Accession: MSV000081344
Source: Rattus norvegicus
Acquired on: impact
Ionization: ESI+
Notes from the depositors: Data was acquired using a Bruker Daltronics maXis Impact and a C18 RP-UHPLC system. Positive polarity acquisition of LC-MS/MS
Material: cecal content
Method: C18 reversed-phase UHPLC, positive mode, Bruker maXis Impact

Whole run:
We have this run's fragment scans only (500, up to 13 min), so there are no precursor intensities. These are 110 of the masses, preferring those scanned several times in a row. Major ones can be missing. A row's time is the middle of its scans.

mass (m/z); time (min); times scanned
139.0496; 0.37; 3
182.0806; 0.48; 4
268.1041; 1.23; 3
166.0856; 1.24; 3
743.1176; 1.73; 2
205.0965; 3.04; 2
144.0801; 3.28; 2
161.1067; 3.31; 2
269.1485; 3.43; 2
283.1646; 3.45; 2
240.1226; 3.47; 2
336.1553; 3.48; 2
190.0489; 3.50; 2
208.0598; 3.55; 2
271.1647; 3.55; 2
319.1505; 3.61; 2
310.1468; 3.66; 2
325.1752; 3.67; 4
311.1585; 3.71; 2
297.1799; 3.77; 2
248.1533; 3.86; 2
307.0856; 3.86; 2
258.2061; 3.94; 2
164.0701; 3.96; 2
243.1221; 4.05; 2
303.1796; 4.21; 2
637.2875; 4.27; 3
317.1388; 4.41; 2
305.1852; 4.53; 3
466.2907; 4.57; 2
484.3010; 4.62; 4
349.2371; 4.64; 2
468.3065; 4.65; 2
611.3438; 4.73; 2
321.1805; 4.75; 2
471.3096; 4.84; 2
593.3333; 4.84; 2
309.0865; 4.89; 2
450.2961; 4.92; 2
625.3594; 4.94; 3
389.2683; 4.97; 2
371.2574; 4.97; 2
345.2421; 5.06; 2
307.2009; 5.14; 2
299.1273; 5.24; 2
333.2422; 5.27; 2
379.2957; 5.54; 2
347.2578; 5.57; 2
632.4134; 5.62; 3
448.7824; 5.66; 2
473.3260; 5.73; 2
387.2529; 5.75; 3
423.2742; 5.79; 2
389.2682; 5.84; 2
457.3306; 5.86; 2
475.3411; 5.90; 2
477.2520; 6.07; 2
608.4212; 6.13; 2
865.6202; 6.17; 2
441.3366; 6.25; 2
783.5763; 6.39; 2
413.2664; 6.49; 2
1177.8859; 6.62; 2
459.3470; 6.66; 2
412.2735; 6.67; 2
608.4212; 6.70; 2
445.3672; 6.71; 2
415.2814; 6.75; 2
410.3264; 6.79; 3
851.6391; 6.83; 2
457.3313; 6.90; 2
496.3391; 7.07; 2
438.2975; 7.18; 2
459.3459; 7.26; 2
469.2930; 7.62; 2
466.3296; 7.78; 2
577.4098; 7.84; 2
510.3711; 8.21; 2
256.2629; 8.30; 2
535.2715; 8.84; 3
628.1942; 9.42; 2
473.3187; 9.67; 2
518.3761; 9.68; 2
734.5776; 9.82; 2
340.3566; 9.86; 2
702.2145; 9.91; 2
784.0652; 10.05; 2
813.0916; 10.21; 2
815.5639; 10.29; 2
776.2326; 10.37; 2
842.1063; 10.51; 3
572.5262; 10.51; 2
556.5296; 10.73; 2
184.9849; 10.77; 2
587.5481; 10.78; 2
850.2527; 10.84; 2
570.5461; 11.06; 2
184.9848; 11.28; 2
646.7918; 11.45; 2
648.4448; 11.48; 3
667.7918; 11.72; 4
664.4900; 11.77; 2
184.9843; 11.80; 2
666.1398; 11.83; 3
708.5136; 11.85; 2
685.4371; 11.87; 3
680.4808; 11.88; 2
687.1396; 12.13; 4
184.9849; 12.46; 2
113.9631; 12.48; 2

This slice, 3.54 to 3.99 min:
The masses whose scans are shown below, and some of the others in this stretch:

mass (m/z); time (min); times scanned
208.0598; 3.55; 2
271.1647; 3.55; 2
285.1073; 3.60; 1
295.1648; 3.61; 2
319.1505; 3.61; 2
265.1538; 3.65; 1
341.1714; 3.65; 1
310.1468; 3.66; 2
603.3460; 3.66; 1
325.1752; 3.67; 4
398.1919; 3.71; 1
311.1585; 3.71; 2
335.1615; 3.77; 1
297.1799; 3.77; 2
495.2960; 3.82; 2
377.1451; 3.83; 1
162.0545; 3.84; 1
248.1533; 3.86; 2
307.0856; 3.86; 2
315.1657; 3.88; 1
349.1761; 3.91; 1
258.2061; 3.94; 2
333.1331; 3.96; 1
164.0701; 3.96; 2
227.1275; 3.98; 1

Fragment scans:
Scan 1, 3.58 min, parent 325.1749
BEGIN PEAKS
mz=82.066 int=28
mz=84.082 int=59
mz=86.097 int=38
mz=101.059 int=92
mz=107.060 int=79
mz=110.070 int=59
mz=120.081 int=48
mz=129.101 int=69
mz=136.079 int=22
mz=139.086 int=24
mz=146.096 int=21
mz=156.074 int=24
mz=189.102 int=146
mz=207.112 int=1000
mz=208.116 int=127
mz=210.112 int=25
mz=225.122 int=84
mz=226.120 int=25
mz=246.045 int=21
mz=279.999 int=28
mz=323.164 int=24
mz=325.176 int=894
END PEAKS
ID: Likely formula C16H24N2O5 ([M+H]+, ion C16H25N2O5+). This scan alone may not settle the call. Confidence 0.74.
Annotated peaks:
101.059 C5H9O2+
107.060 C6H7N2+
120.081 C8H10N+
129.101 C6H13N2O+
189.102 C11H13N2O+
207.112 C11H15N2O2+
225.122 C11H17N2O3+
325.176 precursor

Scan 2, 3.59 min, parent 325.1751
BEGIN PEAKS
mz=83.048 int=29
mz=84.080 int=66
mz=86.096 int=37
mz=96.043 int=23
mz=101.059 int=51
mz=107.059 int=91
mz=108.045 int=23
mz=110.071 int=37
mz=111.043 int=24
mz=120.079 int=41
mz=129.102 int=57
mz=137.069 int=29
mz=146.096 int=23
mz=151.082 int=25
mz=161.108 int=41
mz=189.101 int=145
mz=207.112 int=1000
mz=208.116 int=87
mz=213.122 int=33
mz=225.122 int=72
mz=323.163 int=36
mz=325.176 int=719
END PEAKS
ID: Likely formula C16H24N2O5 ([M+H]+, ion C16H25N2O5+). This scan alone may not settle the call. Confidence 0.74.
Annotated peaks:
84.080 C5H10N+
101.059 C5H9O2+
107.059 C6H7N2+
129.102 C6H13N2O+
189.101 C11H13N2O+
207.112 C11H15N2O2+
225.122 C11H17N2O3+
325.176 precursor

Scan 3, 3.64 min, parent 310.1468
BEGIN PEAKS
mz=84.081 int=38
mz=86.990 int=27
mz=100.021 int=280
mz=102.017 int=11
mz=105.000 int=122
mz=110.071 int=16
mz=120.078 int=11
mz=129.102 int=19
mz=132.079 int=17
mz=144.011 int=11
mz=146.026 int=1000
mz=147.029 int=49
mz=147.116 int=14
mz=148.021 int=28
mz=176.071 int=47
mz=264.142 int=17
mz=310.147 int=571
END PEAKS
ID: Likely formula C16H23NO3S ([M+H]+, ion C16H24NO3S+). This scan alone may not settle the call. Confidence 0.70.
Ranked candidates for C16H23NO3S [M+H]+:
CCC(C)(C)c1ccc(OCC2NC(C(=O)O)CS2)cc1, p=21%
Cc1ccc(C(C)(C)C)c(OCC2NC(C(=O)O)CS2)c1, p=4%
other, p=75%
Annotated peaks:
100.021 C4H6NS+
105.000 C3H5O2S+
146.026 C5H8NO2S+
176.071 C10H10NO2+
310.147 precursor

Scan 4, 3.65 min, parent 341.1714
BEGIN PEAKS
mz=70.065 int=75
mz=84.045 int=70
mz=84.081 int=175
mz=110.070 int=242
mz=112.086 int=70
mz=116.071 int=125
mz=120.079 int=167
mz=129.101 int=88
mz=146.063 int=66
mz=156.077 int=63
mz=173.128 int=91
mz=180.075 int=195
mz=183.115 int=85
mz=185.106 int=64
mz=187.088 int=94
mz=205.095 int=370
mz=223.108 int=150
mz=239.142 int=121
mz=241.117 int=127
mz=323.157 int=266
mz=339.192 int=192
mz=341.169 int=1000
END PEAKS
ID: Low-mass fragments fit 120.079 C8H10N+, 116.071 C5H10NO2+, 110.070 C5H8N3+, 84.081 C5H10N+, 84.045 C4H6NO+, 70.065 C4H8N+.

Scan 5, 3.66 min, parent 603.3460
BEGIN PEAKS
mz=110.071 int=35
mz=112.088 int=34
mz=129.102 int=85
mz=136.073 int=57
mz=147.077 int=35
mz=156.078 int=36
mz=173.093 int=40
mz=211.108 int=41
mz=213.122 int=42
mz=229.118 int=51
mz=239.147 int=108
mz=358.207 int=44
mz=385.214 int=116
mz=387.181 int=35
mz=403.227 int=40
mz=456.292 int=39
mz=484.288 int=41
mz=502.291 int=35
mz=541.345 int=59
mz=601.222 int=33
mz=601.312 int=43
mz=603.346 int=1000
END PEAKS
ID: No confident match or formula.

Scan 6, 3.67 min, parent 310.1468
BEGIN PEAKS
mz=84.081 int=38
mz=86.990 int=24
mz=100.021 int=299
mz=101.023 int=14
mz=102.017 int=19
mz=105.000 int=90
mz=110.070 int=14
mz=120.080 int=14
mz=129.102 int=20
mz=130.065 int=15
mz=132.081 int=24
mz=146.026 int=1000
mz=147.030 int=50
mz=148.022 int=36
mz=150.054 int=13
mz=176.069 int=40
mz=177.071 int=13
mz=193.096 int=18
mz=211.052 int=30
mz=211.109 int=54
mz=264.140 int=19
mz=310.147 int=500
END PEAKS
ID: Likely formula C16H23NO3S ([M+H]+, ion C16H24NO3S+). This scan alone may not settle the call. Confidence 0.70.
Ranked candidates for C16H23NO3S [M+H]+:
CCC(C)(C)c1ccc(OCC2NC(C(=O)O)CS2)cc1, p=21%
Cc1ccc(C(C)(C)C)c(OCC2NC(C(=O)O)CS2)c1, p=4%
other, p=75%
Annotated peaks:
100.021 C4H6NS+
105.000 C3H5O2S+
146.026 C5H8NO2S+
310.147 precursor

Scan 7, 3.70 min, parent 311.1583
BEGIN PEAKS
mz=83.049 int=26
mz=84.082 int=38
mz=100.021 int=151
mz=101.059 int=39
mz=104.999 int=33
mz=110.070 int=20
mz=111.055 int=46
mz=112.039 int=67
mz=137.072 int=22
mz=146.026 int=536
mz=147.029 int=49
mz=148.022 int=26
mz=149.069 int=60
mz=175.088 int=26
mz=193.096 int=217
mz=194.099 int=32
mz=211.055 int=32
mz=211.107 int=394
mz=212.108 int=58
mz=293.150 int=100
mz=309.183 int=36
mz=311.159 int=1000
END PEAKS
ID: Low-mass fragments fit 112.039 C5H6NO2+, 111.055 C5H7N2O+.

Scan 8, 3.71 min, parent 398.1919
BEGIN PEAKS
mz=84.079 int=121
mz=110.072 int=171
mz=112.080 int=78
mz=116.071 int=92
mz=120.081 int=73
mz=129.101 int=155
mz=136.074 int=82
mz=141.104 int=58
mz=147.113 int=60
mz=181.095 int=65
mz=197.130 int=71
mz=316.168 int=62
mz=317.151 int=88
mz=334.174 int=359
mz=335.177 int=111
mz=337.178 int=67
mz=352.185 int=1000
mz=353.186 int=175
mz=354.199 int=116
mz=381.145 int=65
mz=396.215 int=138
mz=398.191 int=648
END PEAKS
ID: Mass differences fit CO2 to 354.199, CH2O2 to 352.185, CH2O2 + H2O to 334.174. Low-mass fragments fit 120.081 C8H10N+, 116.071 C5H10NO2+, 84.079 C5H10N+.

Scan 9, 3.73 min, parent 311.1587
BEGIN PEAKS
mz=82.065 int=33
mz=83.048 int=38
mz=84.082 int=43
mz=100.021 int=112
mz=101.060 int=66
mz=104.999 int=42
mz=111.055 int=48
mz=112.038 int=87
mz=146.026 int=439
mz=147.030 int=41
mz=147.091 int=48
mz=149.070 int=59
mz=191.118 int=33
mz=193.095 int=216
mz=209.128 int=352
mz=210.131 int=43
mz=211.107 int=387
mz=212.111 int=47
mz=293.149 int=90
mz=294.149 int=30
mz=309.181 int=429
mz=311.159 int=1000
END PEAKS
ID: Low-mass fragments fit 147.091 C9H11N2+, 112.038 C5H6NO2+, 111.055 C5H7N2O+, 101.060 C5H9O2+, 82.065 C5H8N+.

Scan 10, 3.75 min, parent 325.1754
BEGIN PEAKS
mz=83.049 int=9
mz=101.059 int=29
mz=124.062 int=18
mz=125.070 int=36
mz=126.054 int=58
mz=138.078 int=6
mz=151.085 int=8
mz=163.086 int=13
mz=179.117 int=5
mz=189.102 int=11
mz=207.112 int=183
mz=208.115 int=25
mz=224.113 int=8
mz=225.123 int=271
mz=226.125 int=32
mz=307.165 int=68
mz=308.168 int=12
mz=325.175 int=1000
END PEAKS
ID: Likely formula C16H24N2O5 ([M+H]+, ion C16H25N2O5+). This scan alone may not settle the call. Confidence 0.73.
Annotated peaks:
101.059 C5H9O2+
125.070 C6H9N2O+
126.054 C6H8NO2+
163.086 C9H11N2O+
189.102 C11H13N2O+
207.112 C11H15N2O2+
225.123 C11H17N2O3+
307.165 C16H23N2O4+ (loss of H2O)
325.175 precursor

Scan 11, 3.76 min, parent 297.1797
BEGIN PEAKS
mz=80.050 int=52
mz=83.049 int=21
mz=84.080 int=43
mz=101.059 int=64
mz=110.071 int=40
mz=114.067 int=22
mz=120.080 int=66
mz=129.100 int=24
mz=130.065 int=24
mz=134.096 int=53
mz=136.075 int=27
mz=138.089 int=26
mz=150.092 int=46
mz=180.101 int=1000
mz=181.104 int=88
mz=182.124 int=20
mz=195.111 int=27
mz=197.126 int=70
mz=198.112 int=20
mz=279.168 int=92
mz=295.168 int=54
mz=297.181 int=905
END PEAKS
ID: Ion formula probably C15H25N2O4+. This scan alone may not settle the call. Confidence 0.89.
Annotated peaks:
80.050 C5H6N+
84.080 C5H10N+
101.059 C5H9O2+
120.080 C8H10N+
134.096 C9H12N+
180.101 C10H14NO2+
279.168 C15H23N2O3+ (loss of H2O)
297.181 precursor

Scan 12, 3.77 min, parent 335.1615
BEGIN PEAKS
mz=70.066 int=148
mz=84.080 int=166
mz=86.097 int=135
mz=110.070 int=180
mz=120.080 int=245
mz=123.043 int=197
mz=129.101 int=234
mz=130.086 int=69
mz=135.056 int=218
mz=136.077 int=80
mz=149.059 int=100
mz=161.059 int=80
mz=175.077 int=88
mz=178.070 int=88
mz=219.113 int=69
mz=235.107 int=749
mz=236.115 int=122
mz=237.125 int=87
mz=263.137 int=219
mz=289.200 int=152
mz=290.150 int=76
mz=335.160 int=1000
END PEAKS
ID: Ion formula probably C17H23N2O5+. This scan alone may not settle the call. Confidence 0.73.
Annotated peaks:
70.066 C4H8N+
84.080 C5H10N+
120.080 C8H10N+
123.043 C7H7O2+
129.101 C6H13N2O+
130.086 C6H12NO2+
135.056 C7H7N2O+
149.059 C9H9O2+
161.059 C10H9O2+
178.070 C6H12NO5+
219.113 C12H15N2O2+
235.107 C12H15N2O3+
236.115 C12H16N2O3+•
263.137 C14H19N2O3+ (loss of C3H4O2)
335.160 precursor

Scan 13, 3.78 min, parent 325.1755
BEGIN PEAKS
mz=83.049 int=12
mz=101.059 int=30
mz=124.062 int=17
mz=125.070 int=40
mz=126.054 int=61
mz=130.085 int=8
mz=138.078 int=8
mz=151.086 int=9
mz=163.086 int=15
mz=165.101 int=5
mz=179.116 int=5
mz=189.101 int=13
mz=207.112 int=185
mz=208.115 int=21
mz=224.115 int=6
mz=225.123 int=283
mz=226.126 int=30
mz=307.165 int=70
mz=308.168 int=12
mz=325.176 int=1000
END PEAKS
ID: Ion formula probably C16H25N2O5+. This scan alone may not settle the call. Confidence 0.70.
Annotated peaks:
83.049 C5H7O+
101.059 C5H9O2+
125.070 C6H9N2O+
126.054 C6H8NO2+
163.086 C9H11N2O+
189.101 C11H13N2O+
207.112 C11H15N2O2+
225.123 C11H17N2O3+
307.165 C16H23N2O4+ (loss of H2O)
325.176 precursor

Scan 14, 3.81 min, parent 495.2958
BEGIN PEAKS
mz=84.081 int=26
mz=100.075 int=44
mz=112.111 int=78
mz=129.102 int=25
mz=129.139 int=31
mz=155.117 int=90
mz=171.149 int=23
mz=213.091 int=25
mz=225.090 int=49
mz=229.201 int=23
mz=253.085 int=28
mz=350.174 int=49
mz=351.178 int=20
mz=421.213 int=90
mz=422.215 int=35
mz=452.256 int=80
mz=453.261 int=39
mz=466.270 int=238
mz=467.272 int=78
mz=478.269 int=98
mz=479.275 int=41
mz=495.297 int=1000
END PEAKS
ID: Likely formula C28H38N4O4 ([M+H]+, ion C28H39N4O4+). Confidence 0.76. Likely class: Macrolactams.
Ranked candidates for C28H38N4O4 [M+H]+:
O=C1CC2NCCCNCCCCN(CCCN1)C(=O)CCc1ccc(O)c(c1)Oc1ccc2cc1 (in silico), p=17%
other, p=83%
Annotated peaks:
84.081 C5H10N+
100.075 C5H10NO+
112.111 C7H14N+
129.102 C6H13N2O+
129.139 C7H17N2+
155.117 C8H15N2O+
171.149 C9H19N2O+
213.091 C14H13O2+
225.090 C15H13O2+
229.201 C11H25N4O+
253.085 C16H13O3+
350.174 C22H24NO3+
466.270 C27H36N3O4+ (loss of CH3N)
478.269 C28H36N3O4+ (loss of NH3)
495.297 precursor

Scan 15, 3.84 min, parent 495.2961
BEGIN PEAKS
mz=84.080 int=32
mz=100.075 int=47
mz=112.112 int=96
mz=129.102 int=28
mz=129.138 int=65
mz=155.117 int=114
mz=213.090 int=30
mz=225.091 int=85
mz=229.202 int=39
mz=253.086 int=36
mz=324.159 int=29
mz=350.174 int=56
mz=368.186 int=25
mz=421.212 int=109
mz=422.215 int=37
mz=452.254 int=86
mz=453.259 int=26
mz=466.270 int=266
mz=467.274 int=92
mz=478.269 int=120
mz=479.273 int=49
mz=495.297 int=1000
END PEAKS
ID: Likely formula C28H38N4O4 ([M+H]+, ion C28H39N4O4+). Confidence 0.76. Likely class: Macrolactams.
Ranked candidates for C28H38N4O4 [M+H]+:
O=C1CC2NCCCNCCCCN(CCCN1)C(=O)CCc1ccc(O)c(c1)Oc1ccc2cc1 (in silico), p=17%
other, p=83%
Annotated peaks:
84.080 C5H10N+
100.075 C5H10NO+
112.112 C7H14N+
129.102 C6H13N2O+
129.138 C7H17N2+
155.117 C8H15N2O+
213.090 C14H13O2+
225.091 C15H13O2+
229.202 C11H25N4O+
253.086 C16H13O3+
324.159 C20H22NO3+
350.174 C22H24NO3+
421.212 C25H29N2O4+ (loss of C3H10N2)
452.254 C26H34N3O4+ (loss of C2H5N)
466.270 C27H36N3O4+ (loss of CH3N)
478.269 C28H36N3O4+ (loss of NH3)
495.297 precursor

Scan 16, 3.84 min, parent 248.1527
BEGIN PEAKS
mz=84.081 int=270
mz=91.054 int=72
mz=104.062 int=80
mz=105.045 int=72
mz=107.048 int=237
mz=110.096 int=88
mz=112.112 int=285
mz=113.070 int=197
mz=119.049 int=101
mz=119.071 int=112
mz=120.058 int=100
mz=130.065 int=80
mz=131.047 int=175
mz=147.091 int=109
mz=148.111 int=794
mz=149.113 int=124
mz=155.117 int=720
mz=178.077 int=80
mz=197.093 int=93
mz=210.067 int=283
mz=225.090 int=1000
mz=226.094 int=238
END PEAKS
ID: Low-mass fragments fit 113.070 C5H9N2O+, 112.112 C7H14N+, 110.096 C7H12N+, 84.081 C5H10N+.

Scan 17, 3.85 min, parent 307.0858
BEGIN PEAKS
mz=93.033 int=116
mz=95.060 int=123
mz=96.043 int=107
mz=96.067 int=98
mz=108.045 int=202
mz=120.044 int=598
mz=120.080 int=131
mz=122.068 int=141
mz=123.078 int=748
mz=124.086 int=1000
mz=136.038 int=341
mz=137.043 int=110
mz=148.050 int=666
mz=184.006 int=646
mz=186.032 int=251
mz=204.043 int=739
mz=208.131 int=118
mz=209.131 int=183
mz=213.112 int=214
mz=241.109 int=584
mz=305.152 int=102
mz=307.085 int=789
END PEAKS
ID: Likely Cc1cc(C)nc(NS(=O)(=O)c2ccc(NC=O)cc2)n1 (C13H14N4O3S, [M+H]+). Confidence 0.71. Likely class: Benzene and substituted derivatives.
Ranked candidates for C13H14N4O3S [M+H]+:
Cc1cc(C)nc(NS(=O)(=O)c2ccc(NC=O)cc2)n1, p=71%
other, p=29%
Annotated peaks:
93.033 C6H5O+
95.060 C5H7N2+
96.043 C5H6NO+
120.044 C7H6NO+
120.080 C8H10N+
123.078 C6H9N3+•
124.086 C6H10N3+
136.038 C7H6NO2+
148.050 C7H6N3O+
184.006 C7H6NO3S+
186.032 C6H8N3O2S+
204.043 C6H10N3O3S+
213.112 C12H13N4+ (loss of CH2O3S)
241.109 C13H13N4O+ (loss of H2O2S)
307.085 precursor

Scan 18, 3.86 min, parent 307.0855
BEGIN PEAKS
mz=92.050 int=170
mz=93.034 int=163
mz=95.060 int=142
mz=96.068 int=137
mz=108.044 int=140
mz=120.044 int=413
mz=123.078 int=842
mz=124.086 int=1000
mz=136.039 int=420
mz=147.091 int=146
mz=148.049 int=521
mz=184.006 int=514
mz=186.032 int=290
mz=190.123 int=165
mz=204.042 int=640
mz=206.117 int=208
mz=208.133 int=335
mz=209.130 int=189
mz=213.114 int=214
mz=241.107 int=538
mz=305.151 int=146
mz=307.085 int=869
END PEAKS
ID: Tentatively Cc1cc(C)nc(NS(=O)(=O)c2ccc(NC=O)cc2)n1 (C13H14N4O3S, [M+H]+). Confidence 0.69. Likely class: Benzene and substituted derivatives.
Ranked candidates for C13H14N4O3S [M+H]+:
Cc1cc(C)nc(NS(=O)(=O)c2ccc(NC=O)cc2)n1, p=69%
other, p=31%
Annotated peaks:
92.050 C6H6N+
93.034 C6H5O+
95.060 C5H7N2+
108.044 C6H6NO+
120.044 C7H6NO+
123.078 C6H9N3+•
124.086 C6H10N3+
136.039 C7H6NO2+
147.091 C9H11N2+
148.049 C7H6N3O+
184.006 C7H6NO3S+
186.032 C6H8N3O2S+
241.107 C13H13N4O+ (loss of H2O2S)
307.085 precursor

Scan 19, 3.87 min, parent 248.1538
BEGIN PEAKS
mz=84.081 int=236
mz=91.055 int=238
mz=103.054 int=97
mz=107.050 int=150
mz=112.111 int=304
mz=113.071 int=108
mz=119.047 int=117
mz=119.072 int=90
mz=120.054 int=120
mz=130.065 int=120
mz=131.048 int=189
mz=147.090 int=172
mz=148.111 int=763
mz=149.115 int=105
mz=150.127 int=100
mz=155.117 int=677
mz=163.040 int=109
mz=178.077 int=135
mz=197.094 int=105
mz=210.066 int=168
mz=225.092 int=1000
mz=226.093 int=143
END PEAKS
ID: Low-mass fragments fit 113.071 C5H9N2O+, 84.081 C5H10N+.

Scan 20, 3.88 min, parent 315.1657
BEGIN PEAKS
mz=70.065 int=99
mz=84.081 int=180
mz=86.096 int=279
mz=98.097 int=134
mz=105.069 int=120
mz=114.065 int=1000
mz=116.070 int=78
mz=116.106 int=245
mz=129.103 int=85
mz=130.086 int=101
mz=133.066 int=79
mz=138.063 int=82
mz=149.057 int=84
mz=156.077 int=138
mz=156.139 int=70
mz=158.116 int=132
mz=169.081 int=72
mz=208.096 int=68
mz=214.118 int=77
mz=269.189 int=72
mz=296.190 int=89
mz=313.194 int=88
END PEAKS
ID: Tentative formulas, best first: C13H23N4O5+ 0.69. The first would be C13H22N4O5 as [M+H]+. Assuming C13H23N4O5+: assigned product ions: 214.118 C9H16N3O3+, 208.096 C11H14NO3+, 169.081 C4H13N2O5+, 158.116 C8H16NO2+, 130.086 C6H12NO2+, 116.106 C6H14NO+, 114.065 C4H8N3O+, 105.069 C8H9+, 98.097 C6H12N+, 86.096 C5H12N+, 84.081 C5H10N+, 70.065 C4H8N+.

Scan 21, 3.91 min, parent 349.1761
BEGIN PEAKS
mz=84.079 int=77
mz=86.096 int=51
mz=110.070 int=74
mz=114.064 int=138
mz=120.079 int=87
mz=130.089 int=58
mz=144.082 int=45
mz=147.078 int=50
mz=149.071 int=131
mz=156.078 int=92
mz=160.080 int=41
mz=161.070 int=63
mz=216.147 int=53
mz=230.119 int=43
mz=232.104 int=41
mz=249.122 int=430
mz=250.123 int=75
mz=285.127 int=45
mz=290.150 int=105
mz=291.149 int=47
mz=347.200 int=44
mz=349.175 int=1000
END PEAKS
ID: Ion formula probably C18H25N2O5+. Confidence 0.52.
Annotated peaks:
86.096 C5H12N+
120.079 C8H10N+
149.071 C8H9N2O+
161.070 C9H9N2O+
249.122 C13H17N2O3+
290.150 C17H22O4+•
349.175 precursor

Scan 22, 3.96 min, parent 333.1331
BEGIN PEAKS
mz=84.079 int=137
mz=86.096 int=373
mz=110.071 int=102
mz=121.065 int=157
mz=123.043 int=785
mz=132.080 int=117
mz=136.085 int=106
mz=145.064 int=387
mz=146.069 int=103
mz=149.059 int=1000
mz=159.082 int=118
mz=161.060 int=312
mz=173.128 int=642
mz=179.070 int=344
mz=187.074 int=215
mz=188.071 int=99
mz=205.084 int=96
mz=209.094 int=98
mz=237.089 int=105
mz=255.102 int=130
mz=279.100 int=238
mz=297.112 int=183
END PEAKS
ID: Mass differences fit 2 H2O to 297.112, 3 H2O to 279.100, C6H10O4 to 187.074. Low-mass fragments fit 132.080 C9H10N+, 121.065 C8H9O+, 86.096 C5H12N+.

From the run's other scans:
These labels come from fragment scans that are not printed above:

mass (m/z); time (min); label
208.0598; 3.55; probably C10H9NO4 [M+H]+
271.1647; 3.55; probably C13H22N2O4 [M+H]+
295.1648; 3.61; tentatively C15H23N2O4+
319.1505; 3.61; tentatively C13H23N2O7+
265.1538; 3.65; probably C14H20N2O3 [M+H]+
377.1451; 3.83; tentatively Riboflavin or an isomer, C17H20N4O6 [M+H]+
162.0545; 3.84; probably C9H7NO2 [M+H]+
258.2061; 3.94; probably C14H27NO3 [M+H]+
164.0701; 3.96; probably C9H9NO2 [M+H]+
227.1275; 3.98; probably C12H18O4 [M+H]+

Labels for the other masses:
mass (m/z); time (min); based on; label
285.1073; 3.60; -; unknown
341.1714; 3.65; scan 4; unknown
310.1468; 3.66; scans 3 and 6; probably C16H23NO3S [M+H]+
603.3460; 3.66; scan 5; unknown
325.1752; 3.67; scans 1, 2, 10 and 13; probably C16H24N2O5 [M+H]+
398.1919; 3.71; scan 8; unknown
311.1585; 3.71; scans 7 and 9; unknown
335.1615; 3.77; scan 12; tentatively C17H23N2O5+
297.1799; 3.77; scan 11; tentatively C15H25N2O4+
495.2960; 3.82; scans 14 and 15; probably C28H38N4O4 [M+H]+
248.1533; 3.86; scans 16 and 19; unknown
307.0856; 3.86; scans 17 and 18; likely Cc1cc(C)nc(NS(=O)(=O)c2ccc(NC=O)cc2)n1, C13H14N4O3S [M+H]+
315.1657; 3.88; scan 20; unknown
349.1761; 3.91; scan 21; tentatively C18H25N2O5+
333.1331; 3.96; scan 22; unknown